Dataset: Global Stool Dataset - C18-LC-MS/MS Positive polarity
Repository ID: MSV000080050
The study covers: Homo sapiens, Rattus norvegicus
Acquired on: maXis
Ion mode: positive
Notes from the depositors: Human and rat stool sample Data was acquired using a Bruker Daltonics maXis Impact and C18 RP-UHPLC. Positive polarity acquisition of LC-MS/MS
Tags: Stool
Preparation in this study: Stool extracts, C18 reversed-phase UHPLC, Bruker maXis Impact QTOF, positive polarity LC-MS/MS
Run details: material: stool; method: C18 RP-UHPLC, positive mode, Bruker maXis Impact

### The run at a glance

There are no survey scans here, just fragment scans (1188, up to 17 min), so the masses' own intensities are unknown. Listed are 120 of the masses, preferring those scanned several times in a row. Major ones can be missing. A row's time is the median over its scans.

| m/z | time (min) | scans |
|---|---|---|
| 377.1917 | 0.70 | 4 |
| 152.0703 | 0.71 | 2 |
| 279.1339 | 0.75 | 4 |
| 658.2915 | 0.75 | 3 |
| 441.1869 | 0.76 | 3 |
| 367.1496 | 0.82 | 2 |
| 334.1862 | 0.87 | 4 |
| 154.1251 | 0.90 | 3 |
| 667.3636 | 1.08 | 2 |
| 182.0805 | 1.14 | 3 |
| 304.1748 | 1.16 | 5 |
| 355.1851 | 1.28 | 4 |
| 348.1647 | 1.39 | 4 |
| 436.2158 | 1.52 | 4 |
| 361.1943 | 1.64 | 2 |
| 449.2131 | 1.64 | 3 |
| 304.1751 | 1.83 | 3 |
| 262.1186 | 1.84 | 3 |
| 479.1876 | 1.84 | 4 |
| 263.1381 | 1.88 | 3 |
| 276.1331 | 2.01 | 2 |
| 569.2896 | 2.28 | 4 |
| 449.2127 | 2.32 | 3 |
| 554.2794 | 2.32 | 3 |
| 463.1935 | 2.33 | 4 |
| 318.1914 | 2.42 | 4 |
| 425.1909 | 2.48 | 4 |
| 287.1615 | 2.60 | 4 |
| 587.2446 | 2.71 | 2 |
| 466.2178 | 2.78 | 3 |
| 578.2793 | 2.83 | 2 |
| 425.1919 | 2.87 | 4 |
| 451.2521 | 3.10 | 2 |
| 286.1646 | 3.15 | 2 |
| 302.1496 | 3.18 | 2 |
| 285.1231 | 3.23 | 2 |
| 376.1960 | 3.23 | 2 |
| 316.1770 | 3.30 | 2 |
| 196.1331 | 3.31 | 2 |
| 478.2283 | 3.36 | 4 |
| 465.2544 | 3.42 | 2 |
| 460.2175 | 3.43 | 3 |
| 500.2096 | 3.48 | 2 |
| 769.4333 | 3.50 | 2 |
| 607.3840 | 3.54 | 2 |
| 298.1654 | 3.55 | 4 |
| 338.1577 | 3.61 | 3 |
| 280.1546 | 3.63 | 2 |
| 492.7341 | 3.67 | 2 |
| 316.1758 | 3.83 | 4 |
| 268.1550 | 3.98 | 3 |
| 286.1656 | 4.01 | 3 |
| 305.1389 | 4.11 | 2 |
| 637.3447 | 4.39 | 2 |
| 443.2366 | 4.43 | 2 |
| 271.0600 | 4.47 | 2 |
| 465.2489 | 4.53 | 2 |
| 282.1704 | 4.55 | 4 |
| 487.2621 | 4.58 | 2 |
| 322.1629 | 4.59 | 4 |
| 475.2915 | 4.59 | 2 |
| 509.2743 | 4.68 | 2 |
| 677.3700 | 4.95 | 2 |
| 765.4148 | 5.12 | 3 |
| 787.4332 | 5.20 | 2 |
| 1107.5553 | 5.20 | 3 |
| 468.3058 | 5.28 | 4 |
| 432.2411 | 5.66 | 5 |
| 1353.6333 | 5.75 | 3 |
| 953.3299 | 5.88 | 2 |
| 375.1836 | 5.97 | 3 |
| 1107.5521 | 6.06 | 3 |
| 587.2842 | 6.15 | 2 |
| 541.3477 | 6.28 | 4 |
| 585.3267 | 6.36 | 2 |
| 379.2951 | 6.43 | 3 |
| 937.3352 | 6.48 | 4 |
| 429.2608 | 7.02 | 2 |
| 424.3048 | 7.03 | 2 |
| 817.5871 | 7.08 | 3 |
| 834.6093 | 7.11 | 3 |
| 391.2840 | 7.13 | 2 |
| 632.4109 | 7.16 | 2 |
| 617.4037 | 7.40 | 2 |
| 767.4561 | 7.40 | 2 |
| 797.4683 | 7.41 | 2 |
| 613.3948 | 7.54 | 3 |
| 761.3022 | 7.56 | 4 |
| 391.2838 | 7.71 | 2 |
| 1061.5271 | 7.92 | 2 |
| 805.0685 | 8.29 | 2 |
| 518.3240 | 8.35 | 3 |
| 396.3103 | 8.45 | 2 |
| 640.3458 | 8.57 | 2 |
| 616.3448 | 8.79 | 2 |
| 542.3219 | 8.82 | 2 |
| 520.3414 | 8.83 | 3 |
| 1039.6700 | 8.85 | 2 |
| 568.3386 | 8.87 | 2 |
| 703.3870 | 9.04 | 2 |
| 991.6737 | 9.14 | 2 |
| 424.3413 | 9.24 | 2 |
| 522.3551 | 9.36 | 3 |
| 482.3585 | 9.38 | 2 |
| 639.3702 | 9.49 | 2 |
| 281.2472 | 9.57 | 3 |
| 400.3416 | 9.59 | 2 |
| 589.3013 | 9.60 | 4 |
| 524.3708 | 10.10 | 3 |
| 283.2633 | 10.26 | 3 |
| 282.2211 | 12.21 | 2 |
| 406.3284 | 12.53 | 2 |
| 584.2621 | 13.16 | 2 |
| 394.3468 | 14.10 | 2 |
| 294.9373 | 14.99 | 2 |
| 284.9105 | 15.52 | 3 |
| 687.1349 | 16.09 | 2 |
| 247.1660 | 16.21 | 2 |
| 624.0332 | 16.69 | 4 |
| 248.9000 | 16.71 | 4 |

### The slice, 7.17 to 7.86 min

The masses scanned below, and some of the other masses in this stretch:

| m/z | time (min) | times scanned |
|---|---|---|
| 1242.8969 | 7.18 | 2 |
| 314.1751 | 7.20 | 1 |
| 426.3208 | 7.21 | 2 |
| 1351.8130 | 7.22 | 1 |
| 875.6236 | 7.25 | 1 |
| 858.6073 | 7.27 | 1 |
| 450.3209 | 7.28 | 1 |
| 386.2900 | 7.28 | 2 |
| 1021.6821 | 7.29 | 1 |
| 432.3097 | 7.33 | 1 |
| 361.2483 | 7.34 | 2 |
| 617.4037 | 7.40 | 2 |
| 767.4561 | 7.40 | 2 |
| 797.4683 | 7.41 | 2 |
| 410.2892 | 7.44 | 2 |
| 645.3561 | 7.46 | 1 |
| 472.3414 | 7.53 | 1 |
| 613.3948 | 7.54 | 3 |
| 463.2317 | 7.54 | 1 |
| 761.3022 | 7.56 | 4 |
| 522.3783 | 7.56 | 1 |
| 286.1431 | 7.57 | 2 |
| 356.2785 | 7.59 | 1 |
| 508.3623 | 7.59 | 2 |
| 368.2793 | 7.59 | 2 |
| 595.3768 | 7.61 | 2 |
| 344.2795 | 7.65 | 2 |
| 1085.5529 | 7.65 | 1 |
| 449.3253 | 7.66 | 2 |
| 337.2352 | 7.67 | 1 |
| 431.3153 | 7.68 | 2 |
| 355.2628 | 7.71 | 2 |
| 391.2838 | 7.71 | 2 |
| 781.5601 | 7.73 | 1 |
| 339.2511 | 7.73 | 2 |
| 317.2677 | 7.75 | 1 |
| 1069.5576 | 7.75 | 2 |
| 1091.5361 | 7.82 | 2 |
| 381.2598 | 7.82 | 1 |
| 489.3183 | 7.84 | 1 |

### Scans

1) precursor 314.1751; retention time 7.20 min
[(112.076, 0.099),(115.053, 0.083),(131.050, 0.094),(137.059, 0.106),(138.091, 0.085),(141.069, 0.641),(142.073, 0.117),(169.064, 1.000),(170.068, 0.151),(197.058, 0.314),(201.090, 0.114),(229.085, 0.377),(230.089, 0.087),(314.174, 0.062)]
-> Composition C19H24NO3+; not identified further. (p = 1.00).
Fragment ions:
  112.076 = C6H10NO+
  115.053 = C9H7+
  137.059 = C8H9O2+
  138.091 = C8H12NO+
  141.069 = C11H9+
  169.064 = C12H9O+
  197.058 = C13H9O2+
  201.090 = C13H13O2+
  229.085 = C14H13O3+
  314.174 = C19H24NO3+ precursor

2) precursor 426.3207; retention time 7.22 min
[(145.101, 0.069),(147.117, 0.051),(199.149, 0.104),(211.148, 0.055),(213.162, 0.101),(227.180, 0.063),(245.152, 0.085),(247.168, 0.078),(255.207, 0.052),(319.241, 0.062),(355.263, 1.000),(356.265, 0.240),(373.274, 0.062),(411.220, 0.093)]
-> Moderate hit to cholic acid, CC(CCC(=O)O)C1CCC2C3C(O)CC4CC(O)CCC4(C)C3CC(O)C12C; C24H40O5 as [M+NH4]+. The formula is firmer than the structure.
Fragment ions:
  145.101 = C11H13+
  147.117 = C11H15+
  211.148 = C16H19+
  213.162 = C16H21+
  227.180 = C17H23+
  355.263 = C24H35O2+

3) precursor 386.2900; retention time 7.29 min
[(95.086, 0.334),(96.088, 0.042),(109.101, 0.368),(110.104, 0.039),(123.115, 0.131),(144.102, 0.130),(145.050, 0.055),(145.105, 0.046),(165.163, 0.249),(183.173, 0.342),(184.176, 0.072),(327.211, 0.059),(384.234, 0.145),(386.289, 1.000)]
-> Ion C21H40NO5+, likely [M+H]+ of C21H39NO5; structure open. (p = 0.81).
Fragment ions:
  95.086 = C7H11+
  109.101 = C8H13+
  144.102 = C7H14NO2+
  145.050 = C6H9O4+
  165.163 = C12H21+
  183.173 = C12H23O+
  386.289 = C21H40NO5+ precursor

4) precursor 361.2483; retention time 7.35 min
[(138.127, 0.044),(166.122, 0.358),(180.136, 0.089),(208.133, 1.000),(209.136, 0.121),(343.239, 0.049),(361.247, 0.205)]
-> Ion C21H33N2O3+, likely [M+H]+ of C21H32N2O3; structure open. (p = 0.72).
Possible structures for C21H32N2O3 [M+H]+ (probability):
  13% O=C(CN1CC2(CCCCC2)CC1=O)CN1CC2(CCCCC2)CC1=O (in silico)
  87% none of these
Fragment ions:
  138.127 = C9H16N+
  166.122 = C10H16NO+
  208.133 = C12H18NO2+
  343.239 = C21H31N2O2+
  361.247 = C21H33N2O3+ precursor

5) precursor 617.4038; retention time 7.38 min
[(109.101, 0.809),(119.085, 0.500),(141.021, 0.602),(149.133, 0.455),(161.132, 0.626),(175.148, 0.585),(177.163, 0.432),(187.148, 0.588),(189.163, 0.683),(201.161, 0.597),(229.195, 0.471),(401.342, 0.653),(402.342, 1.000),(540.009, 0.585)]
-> Best ion formula, uncertain: C36H57O8+.

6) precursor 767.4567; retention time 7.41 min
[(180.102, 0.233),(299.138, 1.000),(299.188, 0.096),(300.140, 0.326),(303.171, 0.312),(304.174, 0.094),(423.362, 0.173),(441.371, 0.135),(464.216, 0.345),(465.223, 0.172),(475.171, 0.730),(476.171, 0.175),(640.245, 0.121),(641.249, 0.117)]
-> Composition C41H67O13+; not identified further. A better scan would help confirm this. Much of the strong signal is not assigned to this ion.

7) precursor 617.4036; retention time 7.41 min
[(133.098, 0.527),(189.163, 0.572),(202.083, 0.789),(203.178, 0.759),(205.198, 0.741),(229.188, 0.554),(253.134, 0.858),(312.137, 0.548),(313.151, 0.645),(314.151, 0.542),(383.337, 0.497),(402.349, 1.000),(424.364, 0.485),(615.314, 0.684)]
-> Best ion formula, uncertain: C36H57O8+.

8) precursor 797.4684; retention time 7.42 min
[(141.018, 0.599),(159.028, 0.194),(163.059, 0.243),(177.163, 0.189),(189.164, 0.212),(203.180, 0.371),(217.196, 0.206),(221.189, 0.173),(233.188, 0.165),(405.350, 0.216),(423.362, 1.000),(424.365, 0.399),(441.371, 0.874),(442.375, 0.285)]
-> [M+H]+ of C42H68O14; a weak lead is Soyasaponin III, CC1(C)CC(O)C2(C)CCC3(C)C(=CCC4C5(C)CCC(OC6OC(C(=O)O)C(O)C(O)C6OC6OC(CO)C(O)C(O)C6O)C(C)(CO)C5CCC43C)C2C1 or something close to it. (p = 0.69).
Fragment ions:
  141.018 = C6H5O4+
  159.028 = C6H7O5+
  163.059 = C6H11O5+
  177.163 = C13H21+
  189.164 = C14H21+
  203.180 = C15H23+
  221.189 = C15H25O+
  233.188 = C16H25O+
  405.350 = C30H45+
  423.362 = C30H47O+
  441.371 = C30H49O2+

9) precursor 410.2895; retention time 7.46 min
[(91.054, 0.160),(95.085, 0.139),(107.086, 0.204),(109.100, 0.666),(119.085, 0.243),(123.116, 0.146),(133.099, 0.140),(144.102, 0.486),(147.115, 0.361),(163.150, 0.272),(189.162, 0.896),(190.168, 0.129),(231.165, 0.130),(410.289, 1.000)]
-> Best ion formula, uncertain: C23H40NO5+. A better scan would help confirm this.

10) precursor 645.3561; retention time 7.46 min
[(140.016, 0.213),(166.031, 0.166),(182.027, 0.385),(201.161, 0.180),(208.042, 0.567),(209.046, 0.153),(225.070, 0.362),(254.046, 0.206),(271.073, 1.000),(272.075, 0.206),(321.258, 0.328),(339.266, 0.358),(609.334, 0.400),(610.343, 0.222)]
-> Precursor loses 2 H2O to 609.334. Formula: undetermined. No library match.

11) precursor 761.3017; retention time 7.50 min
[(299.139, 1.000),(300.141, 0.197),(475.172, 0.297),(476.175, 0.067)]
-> [M+H]+ of C39H44N4O12; a weak lead is Bilirubin glucuronide, C=CC1=C(C)C(=Cc2[nH]c(Cc3[nH]c(C=C4NC(=O)C(C)=C4C=C)c(C)c3CCC(=O)O)c(CCC(=O)OC3OC(C(=O)O)C(O)C(O)C3O)c2C)NC1=O or something close to it. (p = 0.53).
Possible structures for C39H44N4O12 [M+H]+ (probability):
  23% Bilirubin glucuronide, C=CC1=C(C)C(=Cc2[nH]c(Cc3[nH]c(C=C4NC(=O)C(C)=C4C=C)c(C)c3CCC(=O)O)c(CCC(=O)OC3OC(C(=O)O)C(O)C(O)C3O)c2C)NC1=O
  21% mono(glucosyluronic acid)bilirubin, C=CC1=C(C)C(=Cc2[nH]c(Cc3[nH]c(C=C4NC(=O)C(C)=C4C=C)c(C)c3CCC(=O)OC3OC(C(=O)O)C(O)C(O)C3O)c(CCC(=O)O)c2C)NC1=O
  3% C=CC1=C(C)C(=Cc2[nH]c(Cc3[nH]c(C=C4NC(=O)C(C)=C4C=C)c(C)c3CCC(=O)O)c(CCC(=O)OC3C(O)C(O)OC(C(=O)O)C3O)c2C)NC1=O
  3% C=CC1=C(C)C(=Cc2[nH]c(Cc3[nH]c(C=C4NC(=O)C(C)=C4C=C)c(C)c3CCC(=O)O)c(CCC(=O)OC3C(O)OC(C(=O)O)C(O)C3O)c2C)NC1=O
  50% none of these
Fragment ions:
  299.139 = C17H19N2O3+

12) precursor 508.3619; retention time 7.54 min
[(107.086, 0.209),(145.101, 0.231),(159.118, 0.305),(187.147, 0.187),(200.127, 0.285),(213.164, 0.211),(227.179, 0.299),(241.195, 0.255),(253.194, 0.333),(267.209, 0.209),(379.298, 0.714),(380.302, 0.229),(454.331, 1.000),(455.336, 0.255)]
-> Ion C29H50NO6+, likely [M+H]+ of C29H49NO6; structure open. (p = 0.95). Class: Steroids and steroid derivatives.
Possible structures for C29H49NO6 [M+H]+ (probability):
  16% CC(CCCC(C)C1CCC2C3C(O)CC4CC(O)CCC4(C)C3CC(O)C12C)C(=O)NCC(=O)O (in silico)
  84% none of these
Fragment ions:
  107.086 = C8H11+
  145.101 = C11H13+
  187.147 = C14H19+
  200.127 = C10H18NO3+
  213.164 = C16H21+
  227.179 = C17H23+
  241.195 = C18H25+
  253.194 = C19H25+
  267.209 = C20H27+
  379.298 = C27H39O+
  454.331 = C29H44NO3+

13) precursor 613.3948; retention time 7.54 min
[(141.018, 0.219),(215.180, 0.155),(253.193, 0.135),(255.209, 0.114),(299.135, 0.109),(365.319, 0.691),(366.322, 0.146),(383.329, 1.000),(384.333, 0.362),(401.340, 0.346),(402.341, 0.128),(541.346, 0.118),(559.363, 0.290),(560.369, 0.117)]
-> Ion C33H57O10+, likely [M+H]+ of C33H56O10; structure open. A better scan would help confirm this. (p = 0.91).
Possible structures for C33H56O10 [M+H]+ (probability):
  41% cholestane-3,7,12,25-tetrol-3-glucuronide, CC(CCCC(C)(C)O)C1CCC2C3C(O)CC4CC(OC5OC(C(=O)O)C(O)C(O)C5O)CCC4(C)C3CC(O)C12C
  5% CC(C)CC(CC(C)C1CCC2C3C(O)CC4CC(O)CCC4(C)C3CC(O)C12C)OC1OC(C(=O)O)C(O)C(O)C1O
  54% none of these
Fragment ions:
  141.018 = C6H5O4+
  255.209 = C19H27+
  383.329 = C27H43O+
  401.340 = C27H45O2+
  559.363 = C33H51O7+
  560.369 = C33H52O7+•

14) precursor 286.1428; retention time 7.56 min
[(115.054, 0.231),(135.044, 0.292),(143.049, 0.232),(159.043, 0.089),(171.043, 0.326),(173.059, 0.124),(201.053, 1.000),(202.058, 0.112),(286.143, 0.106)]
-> Level 3: C17H19NO3 | [M+H]+ | Piperine or isomer | O=C(C=CC=Cc1ccc2c(c1)OCO2)N1CCCCC1.
Fragment ions:
  115.054 = C9H7+
  135.044 = C8H7O2+
  143.049 = C10H7O+
  159.043 = C10H7O2+
  171.043 = C11H7O2+
  173.059 = C11H9O2+
  201.053 = C12H9O3+
  286.143 = C17H20NO3+ precursor

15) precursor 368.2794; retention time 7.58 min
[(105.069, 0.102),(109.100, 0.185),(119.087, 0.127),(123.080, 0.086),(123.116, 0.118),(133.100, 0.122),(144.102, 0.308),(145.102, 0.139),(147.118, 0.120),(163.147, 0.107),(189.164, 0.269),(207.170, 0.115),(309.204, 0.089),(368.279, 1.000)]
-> Composition C21H38NO4+; not identified further. A better scan would help confirm this.

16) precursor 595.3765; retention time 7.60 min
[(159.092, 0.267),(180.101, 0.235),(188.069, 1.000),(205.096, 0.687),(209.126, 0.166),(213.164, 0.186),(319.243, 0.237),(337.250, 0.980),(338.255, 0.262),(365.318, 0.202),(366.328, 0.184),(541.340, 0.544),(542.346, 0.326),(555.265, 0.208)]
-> Tentatively Trp-CA, CC(CCC(=O)NC(Cc1c[nH]c2ccccc12)C(=O)O)C1CCC2C3C(O)CC4CC(O)CCC4(C)C3CC(O)C12C (C35H50N2O6, [M+H]+). (p = 0.57).
Possible structures for C35H50N2O6 [M+H]+ (probability):
  57% Trp-CA, CC(CCC(=O)NC(Cc1c[nH]c2ccccc12)C(=O)O)C1CCC2C3C(O)CC4CC(O)CCC4(C)C3CC(O)C12C
  43% none of these
Fragment ions:
  159.092 = C10H11N2+
  180.101 = C10H14NO2+
  205.096 = C11H13N2O2+
  213.164 = C16H21+
  319.243 = C24H31+
  337.250 = C24H33O+
  365.318 = C27H41+
  366.328 = C27H42+•
  541.340 = C35H45N2O3+
  542.346 = C32H48NO6+

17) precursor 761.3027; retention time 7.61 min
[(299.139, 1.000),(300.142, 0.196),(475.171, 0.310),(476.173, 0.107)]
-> [M+H]+ of C39H44N4O12; a weak lead is Bilirubin glucuronide, C=CC1=C(C)C(=Cc2[nH]c(Cc3[nH]c(C=C4NC(=O)C(C)=C4C=C)c(C)c3CCC(=O)O)c(CCC(=O)OC3OC(C(=O)O)C(O)C(O)C3O)c2C)NC1=O or something close to it. (p = 0.53). Class: Tetrapyrroles and derivatives.
Possible structures for C39H44N4O12 [M+H]+ (probability):
  23% Bilirubin glucuronide, C=CC1=C(C)C(=Cc2[nH]c(Cc3[nH]c(C=C4NC(=O)C(C)=C4C=C)c(C)c3CCC(=O)O)c(CCC(=O)OC3OC(C(=O)O)C(O)C(O)C3O)c2C)NC1=O
  21% mono(glucosyluronic acid)bilirubin, C=CC1=C(C)C(=Cc2[nH]c(Cc3[nH]c(C=C4NC(=O)C(C)=C4C=C)c(C)c3CCC(=O)OC3OC(C(=O)O)C(O)C(O)C3O)c(CCC(=O)O)c2C)NC1=O
  3% C=CC1=C(C)C(=Cc2[nH]c(Cc3[nH]c(C=C4NC(=O)C(C)=C4C=C)c(C)c3CCC(=O)O)c(CCC(=O)OC3C(O)C(O)OC(C(=O)O)C3O)c2C)NC1=O
  3% C=CC1=C(C)C(=Cc2[nH]c(Cc3[nH]c(C=C4NC(=O)C(C)=C4C=C)c(C)c3CCC(=O)O)c(CCC(=O)OC3C(O)OC(C(=O)O)C(O)C3O)c2C)NC1=O
  50% none of these
Fragment ions:
  299.139 = C17H19N2O3+
  475.171 = C23H27N2O9+

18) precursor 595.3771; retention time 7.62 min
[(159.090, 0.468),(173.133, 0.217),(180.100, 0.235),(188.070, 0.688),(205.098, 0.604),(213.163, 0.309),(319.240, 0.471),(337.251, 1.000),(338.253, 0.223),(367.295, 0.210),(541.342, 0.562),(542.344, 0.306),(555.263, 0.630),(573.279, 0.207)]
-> Tentatively Trp-CA, CC(CCC(=O)NC(Cc1c[nH]c2ccccc12)C(=O)O)C1CCC2C3C(O)CC4CC(O)CCC4(C)C3CC(O)C12C (C35H50N2O6, [M+H]+). A better scan would help confirm this. (p = 0.64).
Possible structures for C35H50N2O6 [M+H]+ (probability):
  64% Trp-CA, CC(CCC(=O)NC(Cc1c[nH]c2ccccc12)C(=O)O)C1CCC2C3C(O)CC4CC(O)CCC4(C)C3CC(O)C12C
  36% none of these
Fragment ions:
  188.070 = C11H10NO2+
  205.098 = C11H13N2O2+
  213.163 = C16H21+
  319.240 = C24H31+
  337.251 = C24H33O+
  367.295 = C21H39N2O3+
  541.342 = C35H45N2O3+
  542.344 = C32H48NO6+

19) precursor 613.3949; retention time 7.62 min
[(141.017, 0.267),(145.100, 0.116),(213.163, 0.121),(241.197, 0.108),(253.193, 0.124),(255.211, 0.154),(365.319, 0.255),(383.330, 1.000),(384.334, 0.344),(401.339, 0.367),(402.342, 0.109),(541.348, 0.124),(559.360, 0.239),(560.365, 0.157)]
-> [M+H]+ of C33H56O10; a weak lead is cholestane-3,7,12,25-tetrol-3-glucuronide, CC(CCCC(C)(C)O)C1CCC2C3C(O)CC4CC(OC5OC(C(=O)O)C(O)C(O)C5O)CCC4(C)C3CC(O)C12C or something close to it. (p = 0.51).
Possible structures for C33H56O10 [M+H]+ (probability):
  19% cholestane-3,7,12,25-tetrol-3-glucuronide, CC(CCCC(C)(C)O)C1CCC2C3C(O)CC4CC(OC5OC(C(=O)O)C(O)C(O)C5O)CCC4(C)C3CC(O)C12C
  81% none of these
Fragment ions:
  141.017 = C6H5O4+
  145.100 = C11H13+
  213.163 = C16H21+
  253.193 = C19H25+
  255.211 = C19H27+
  383.330 = C27H43O+
  401.339 = C27H45O2+
  541.348 = C33H49O6+
  559.360 = C33H51O7+

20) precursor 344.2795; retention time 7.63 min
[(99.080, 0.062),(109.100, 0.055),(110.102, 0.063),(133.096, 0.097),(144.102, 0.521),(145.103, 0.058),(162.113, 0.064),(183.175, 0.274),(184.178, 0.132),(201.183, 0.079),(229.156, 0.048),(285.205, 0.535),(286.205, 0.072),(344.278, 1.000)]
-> Composition C19H38NO4+; not identified further. (p = 0.99). Class: Fatty Acyls.
Fragment ions:
  99.080 = C6H11O+
  109.100 = C8H13+
  144.102 = C7H14NO2+
  183.175 = C12H23O+
  285.205 = C16H29O4+
  344.278 = C19H38NO4+ precursor

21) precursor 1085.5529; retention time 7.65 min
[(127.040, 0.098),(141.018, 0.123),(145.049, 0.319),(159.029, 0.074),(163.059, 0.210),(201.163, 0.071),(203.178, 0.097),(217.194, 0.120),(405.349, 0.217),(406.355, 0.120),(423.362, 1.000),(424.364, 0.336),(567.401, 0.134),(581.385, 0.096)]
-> [M+H]+ of C54H84O22; a weak lead is CC1=C(O)C(=O)CC(OC2CC(C)(C)CC3C4=CCC5C6(C)CCC(OC7OC(C(=O)O)C(O)C(O)C7OC7OC(CO)C(O)C(O)C7OC7OC(CO)C(O)C(O)C7O)C(C)(CO)C6CCC5(C)C4(C)CCC23C)O1 or something close to it. (p = 0.70).
Fragment ions:
  127.040 = C6H7O3+
  141.018 = C6H5O4+
  145.049 = C6H9O4+
  159.029 = C6H7O5+
  163.059 = C6H11O5+
  201.163 = C15H21+
  203.178 = C15H23+
  217.194 = C16H25+
  405.349 = C30H45+
  423.362 = C30H47O+

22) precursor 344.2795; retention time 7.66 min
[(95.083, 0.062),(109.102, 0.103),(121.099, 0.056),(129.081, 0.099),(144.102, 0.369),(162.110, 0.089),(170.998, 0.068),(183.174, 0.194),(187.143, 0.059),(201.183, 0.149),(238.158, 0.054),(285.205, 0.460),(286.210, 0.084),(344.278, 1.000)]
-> Composition C19H38NO4+; not identified further.

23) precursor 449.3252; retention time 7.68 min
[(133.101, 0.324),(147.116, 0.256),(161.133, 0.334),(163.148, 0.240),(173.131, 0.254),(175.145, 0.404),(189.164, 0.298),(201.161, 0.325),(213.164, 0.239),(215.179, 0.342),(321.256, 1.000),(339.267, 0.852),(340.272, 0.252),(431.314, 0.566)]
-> Composition C27H45O5+; not identified further. (p = 0.99).
Fragment ions:
  133.101 = C10H13+
  147.116 = C11H15+
  161.133 = C12H17+
  163.148 = C12H19+
  189.164 = C14H21+
  213.164 = C16H21+
  215.179 = C16H23+
  321.256 = C24H33+
  339.267 = C24H35O+
  431.314 = C27H43O4+

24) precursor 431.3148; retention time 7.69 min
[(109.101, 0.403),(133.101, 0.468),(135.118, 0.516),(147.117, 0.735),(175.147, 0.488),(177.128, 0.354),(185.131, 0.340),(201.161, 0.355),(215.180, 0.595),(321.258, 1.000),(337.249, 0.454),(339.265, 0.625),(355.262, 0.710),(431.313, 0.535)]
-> Composition C27H43O4+; not identified further. (p = 0.99).
Possible structures for C27H46O6 [M+H-2H2O]+ (probability):
  7% CC(CCC(=O)OCC(O)CO)C1CCC2C3CCC4CC(O)CCC4(C)C3CC(O)C12C (in silico)
  4% CC(CCC(=O)OCC(O)CO)C1CCC2C3C(O)CC4CC(O)CCC4(C)C3CCC12C (in silico)
  89% none of these
Fragment ions:
  109.101 = C8H13+
  133.101 = C10H13+
  147.117 = C11H15+
  175.147 = C13H19+
  177.128 = C12H17O+
  185.131 = C14H17+
  215.180 = C16H23+
  321.258 = C24H33+
  355.262 = C24H35O2+
  431.313 = C27H43O4+ precursor

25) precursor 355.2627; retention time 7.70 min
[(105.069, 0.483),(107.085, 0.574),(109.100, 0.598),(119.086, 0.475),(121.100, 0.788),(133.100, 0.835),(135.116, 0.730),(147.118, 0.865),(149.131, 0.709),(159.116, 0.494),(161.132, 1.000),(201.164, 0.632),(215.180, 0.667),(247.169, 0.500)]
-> Composition C24H35O2+; not identified further. May be an in-source fragment. (p = 1.00).
Fragment ions:
  105.069 = C8H9+
  107.085 = C8H11+
  109.100 = C8H13+
  119.086 = C9H11+
  121.100 = C9H13+
  133.100 = C10H13+
  135.116 = C10H15+
  149.131 = C11H17+
  159.116 = C12H15+
  161.132 = C12H17+
  201.164 = C15H21+
  215.180 = C16H23+
  247.169 = C16H23O2+

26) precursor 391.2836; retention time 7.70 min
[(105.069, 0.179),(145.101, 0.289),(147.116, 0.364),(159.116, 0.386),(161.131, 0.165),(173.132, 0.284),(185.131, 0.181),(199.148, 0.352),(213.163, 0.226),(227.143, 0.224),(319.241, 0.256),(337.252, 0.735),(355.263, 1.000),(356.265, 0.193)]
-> Composition C24H39O4+; not identified further. May be an in-source fragment. (p = 1.00).
Fragment ions:
  105.069 = C8H9+
  145.101 = C11H13+
  147.116 = C11H15+
  159.116 = C12H15+
  161.131 = C12H17+
  173.132 = C13H17+
  185.131 = C14H17+
  199.148 = C15H19+
  213.163 = C16H21+
  319.241 = C24H31+
  337.252 = C24H33O+
  355.263 = C24H35O2+

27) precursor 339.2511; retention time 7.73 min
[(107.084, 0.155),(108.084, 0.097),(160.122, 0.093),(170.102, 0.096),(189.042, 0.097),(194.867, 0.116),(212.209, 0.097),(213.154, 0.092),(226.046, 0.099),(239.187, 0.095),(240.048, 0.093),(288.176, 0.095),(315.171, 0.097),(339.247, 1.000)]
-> Best ion formula, uncertain: C18H36NaO4+. This ion alone may not settle the call.

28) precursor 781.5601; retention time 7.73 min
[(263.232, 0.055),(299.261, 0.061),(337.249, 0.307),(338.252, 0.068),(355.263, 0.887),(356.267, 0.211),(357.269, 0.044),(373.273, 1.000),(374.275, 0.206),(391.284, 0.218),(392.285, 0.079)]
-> Composition C48H77O8+; not identified further. (p = 1.00). Class: Steroids and steroid derivatives.
Fragment ions:
  355.263 = C24H35O2+
  373.273 = C24H37O3+
  391.284 = C24H39O4+

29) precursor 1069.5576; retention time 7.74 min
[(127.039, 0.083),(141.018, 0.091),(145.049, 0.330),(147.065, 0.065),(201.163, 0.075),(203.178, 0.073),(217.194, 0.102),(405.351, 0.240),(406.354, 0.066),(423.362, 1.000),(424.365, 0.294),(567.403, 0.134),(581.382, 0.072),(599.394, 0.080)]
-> [M+H]+ of C54H84O21; probably Soyasaponin bg, CC1=C(O)C(=O)CC(OC2CC(C)(C)CC3C4=CCC5C6(C)CCC(OC7OC(C(=O)O)C(O)C(O)C7OC7OC(CO)C(O)C(O)C7OC7OC(C)C(O)C(O)C7O)C(C)(CO)C6CCC5(C)C4(C)CCC23C)O1 or a near isomer. (p = 0.72).
Fragment ions:
  127.039 = C6H7O3+
  141.018 = C6H5O4+
  145.049 = C6H9O4+
  147.065 = C6H11O4+
  201.163 = C15H21+
  203.178 = C15H23+
  217.194 = C16H25+
  405.351 = C30H45+
  423.362 = C30H47O+
  599.394 = C36H55O7+

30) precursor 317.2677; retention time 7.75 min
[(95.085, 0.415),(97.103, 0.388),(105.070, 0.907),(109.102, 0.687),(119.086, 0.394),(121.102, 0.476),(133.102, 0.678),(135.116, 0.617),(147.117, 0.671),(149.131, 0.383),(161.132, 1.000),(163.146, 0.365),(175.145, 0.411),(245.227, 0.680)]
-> Best ion formula, uncertain: C18H37O4+. This ion alone may not settle the call. (p = 0.77).
Fragment ions:
  95.085 = C7H11+
  105.070 = C8H9+
  109.102 = C8H13+
  119.086 = C9H11+
  121.102 = C9H13+
  133.102 = C10H13+
  135.116 = C10H15+
  147.117 = C11H15+
  161.132 = C12H17+
  245.227 = C18H29+

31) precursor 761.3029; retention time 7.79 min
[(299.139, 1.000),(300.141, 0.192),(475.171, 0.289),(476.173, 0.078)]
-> [M+H]+ of C39H44N4O12; a weak lead is Bilirubin glucuronide, C=CC1=C(C)C(=Cc2[nH]c(Cc3[nH]c(C=C4NC(=O)C(C)=C4C=C)c(C)c3CCC(=O)O)c(CCC(=O)OC3OC(C(=O)O)C(O)C(O)C3O)c2C)NC1=O or something close to it. (p = 0.53).
Possible structures for C39H44N4O12 [M+H]+ (probability):
  23% Bilirubin glucuronide, C=CC1=C(C)C(=Cc2[nH]c(Cc3[nH]c(C=C4NC(=O)C(C)=C4C=C)c(C)c3CCC(=O)O)c(CCC(=O)OC3OC(C(=O)O)C(O)C(O)C3O)c2C)NC1=O
  21% mono(glucosyluronic acid)bilirubin, C=CC1=C(C)C(=Cc2[nH]c(Cc3[nH]c(C=C4NC(=O)C(C)=C4C=C)c(C)c3CCC(=O)OC3OC(C(=O)O)C(O)C(O)C3O)c(CCC(=O)O)c2C)NC1=O
  3% C=CC1=C(C)C(=Cc2[nH]c(Cc3[nH]c(C=C4NC(=O)C(C)=C4C=C)c(C)c3CCC(=O)O)c(CCC(=O)OC3C(O)C(O)OC(C(=O)O)C3O)c2C)NC1=O
  3% C=CC1=C(C)C(=Cc2[nH]c(Cc3[nH]c(C=C4NC(=O)C(C)=C4C=C)c(C)c3CCC(=O)O)c(CCC(=O)OC3C(O)OC(C(=O)O)C(O)C3O)c2C)NC1=O
  50% none of these
Fragment ions:
  299.139 = C17H19N2O3+
  475.171 = C23H27N2O9+

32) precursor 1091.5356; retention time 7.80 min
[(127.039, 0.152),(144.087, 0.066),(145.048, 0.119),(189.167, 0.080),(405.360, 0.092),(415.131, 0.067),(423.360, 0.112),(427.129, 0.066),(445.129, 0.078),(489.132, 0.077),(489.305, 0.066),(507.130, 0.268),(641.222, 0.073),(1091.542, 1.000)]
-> Appears at about the same time as scan 29, and together they fit one molecule, C54H84O21, as [M+H]+ there and [M+Na]+ here. The ion is then C54H84NaO21+.

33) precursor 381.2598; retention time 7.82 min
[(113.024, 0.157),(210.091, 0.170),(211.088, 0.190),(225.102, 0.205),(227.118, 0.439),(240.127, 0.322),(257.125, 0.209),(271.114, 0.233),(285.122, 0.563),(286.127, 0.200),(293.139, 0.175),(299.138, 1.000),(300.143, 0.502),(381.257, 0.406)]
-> Fragments with one fitting formula: 113.024 C5H5O3+. Formula: undetermined. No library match.

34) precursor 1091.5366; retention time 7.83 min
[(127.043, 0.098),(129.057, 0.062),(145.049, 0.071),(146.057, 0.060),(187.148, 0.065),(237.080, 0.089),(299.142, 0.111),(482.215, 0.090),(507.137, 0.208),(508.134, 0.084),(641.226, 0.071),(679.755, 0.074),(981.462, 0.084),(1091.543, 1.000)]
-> Appears at about the same time as scan 29, and together they fit one molecule, C54H84O21, as [M+H]+ there and [M+Na]+ here. [M+Na]+ of C54H84O21; a weak lead is Soyasaponin bg, CC1=C(O)C(=O)CC(OC2CC(C)(C)CC3C4=CCC5C6(C)CCC(OC7OC(C(=O)O)C(O)C(O)C7OC7OC(CO)C(O)C(O)C7OC7OC(C)C(O)C(O)C7O)C(C)(CO)C6CCC5(C)C4(C)CCC23C)O1 or something close to it. This ion alone may not settle the call. (p = 0.66).
Fragment ions:
  145.049 = C6H9O4+
  187.148 = C14H19+
  299.142 = C22H19O+
  482.215 = C24H34O10+•
  1091.543 = C54H84NaO21+ precursor

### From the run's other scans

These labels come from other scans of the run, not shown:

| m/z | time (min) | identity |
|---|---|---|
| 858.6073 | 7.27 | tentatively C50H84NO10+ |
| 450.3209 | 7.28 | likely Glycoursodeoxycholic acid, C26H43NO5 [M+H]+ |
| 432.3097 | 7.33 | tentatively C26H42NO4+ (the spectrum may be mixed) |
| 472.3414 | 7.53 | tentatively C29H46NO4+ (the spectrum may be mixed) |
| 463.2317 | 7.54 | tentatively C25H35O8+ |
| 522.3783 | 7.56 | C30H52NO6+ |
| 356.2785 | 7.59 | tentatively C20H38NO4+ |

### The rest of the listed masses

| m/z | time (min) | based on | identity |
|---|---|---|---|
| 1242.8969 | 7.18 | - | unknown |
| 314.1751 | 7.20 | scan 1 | C19H24NO3+ |
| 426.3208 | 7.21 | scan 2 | tentatively cholic acid or an isomer, C24H40O5 [M+NH4]+ |
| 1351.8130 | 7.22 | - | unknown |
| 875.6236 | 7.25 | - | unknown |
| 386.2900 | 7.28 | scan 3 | probably C21H39NO5 [M+H]+ |
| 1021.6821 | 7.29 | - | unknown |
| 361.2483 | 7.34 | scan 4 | probably C21H32N2O3 [M+H]+ |
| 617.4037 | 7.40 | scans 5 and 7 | tentatively C36H57O8+ |
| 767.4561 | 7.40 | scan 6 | probably C41H67O13+ (the spectrum may be mixed) |
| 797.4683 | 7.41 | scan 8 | tentatively Soyasaponin III or an isomer, C42H68O14 [M+H]+ |
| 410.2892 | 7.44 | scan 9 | tentatively C23H40NO5+ |
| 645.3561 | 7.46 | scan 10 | unknown |
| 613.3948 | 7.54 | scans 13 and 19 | tentatively cholestane-3,7,12,25-tetrol-3-glucuronide or an isomer, C33H56O10 [M+H]+ |
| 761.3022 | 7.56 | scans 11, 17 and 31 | tentatively Bilirubin glucuronide or an isomer, C39H44N4O12 [M+H]+ |
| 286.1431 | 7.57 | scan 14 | tentatively Piperine or an isomer, C17H19NO3 [M+H]+ |
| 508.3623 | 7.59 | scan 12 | probably C29H49NO6 [M+H]+ |
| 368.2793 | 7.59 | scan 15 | probably C21H38NO4+ |
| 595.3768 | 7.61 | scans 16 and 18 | tentatively Trp-CA, C35H50N2O6 [M+H]+ |
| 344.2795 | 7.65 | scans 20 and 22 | C19H38NO4+ |
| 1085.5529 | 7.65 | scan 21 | tentatively CC1=C(O)C(=O)CC(OC2CC(C)(C)CC3C4=CCC5C6(C)CCC(OC7OC(C(=O)O)C(O)C(O)C7OC7OC(CO)C(O)C(O)C7OC7OC(CO)C(O)C(O)C7O)C(C)(CO)C6CCC5(C)C4(C)CCC23C)O1 or an isomer, C54H84O22 [M+H]+ |
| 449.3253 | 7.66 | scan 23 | C27H45O5+ |
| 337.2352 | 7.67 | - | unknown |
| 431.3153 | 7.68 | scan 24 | C27H43O4+ |
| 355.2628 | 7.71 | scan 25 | C24H35O2+ |
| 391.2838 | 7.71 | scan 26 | C24H39O4+ |
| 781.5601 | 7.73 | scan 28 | C48H77O8+ |
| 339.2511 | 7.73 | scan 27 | tentatively C18H36NaO4+ |
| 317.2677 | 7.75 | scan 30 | tentatively C18H37O4+ |
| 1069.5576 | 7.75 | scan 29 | likely Soyasaponin bg or an isomer, C54H84O21 [M+H]+ |
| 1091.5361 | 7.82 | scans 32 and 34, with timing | probably [M+Na]+ of the molecule that gives 1069.5576 (likely Soyasaponin bg or an isomer) |
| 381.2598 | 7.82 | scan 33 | unknown |
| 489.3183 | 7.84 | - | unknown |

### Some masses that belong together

- At 7.75 min, 2 masses probably come from one molecule, likely Soyasaponin bg or an isomer (C54H84O21): 1069.5576 [M+H]+ and 1091.5361 [M+Na]+.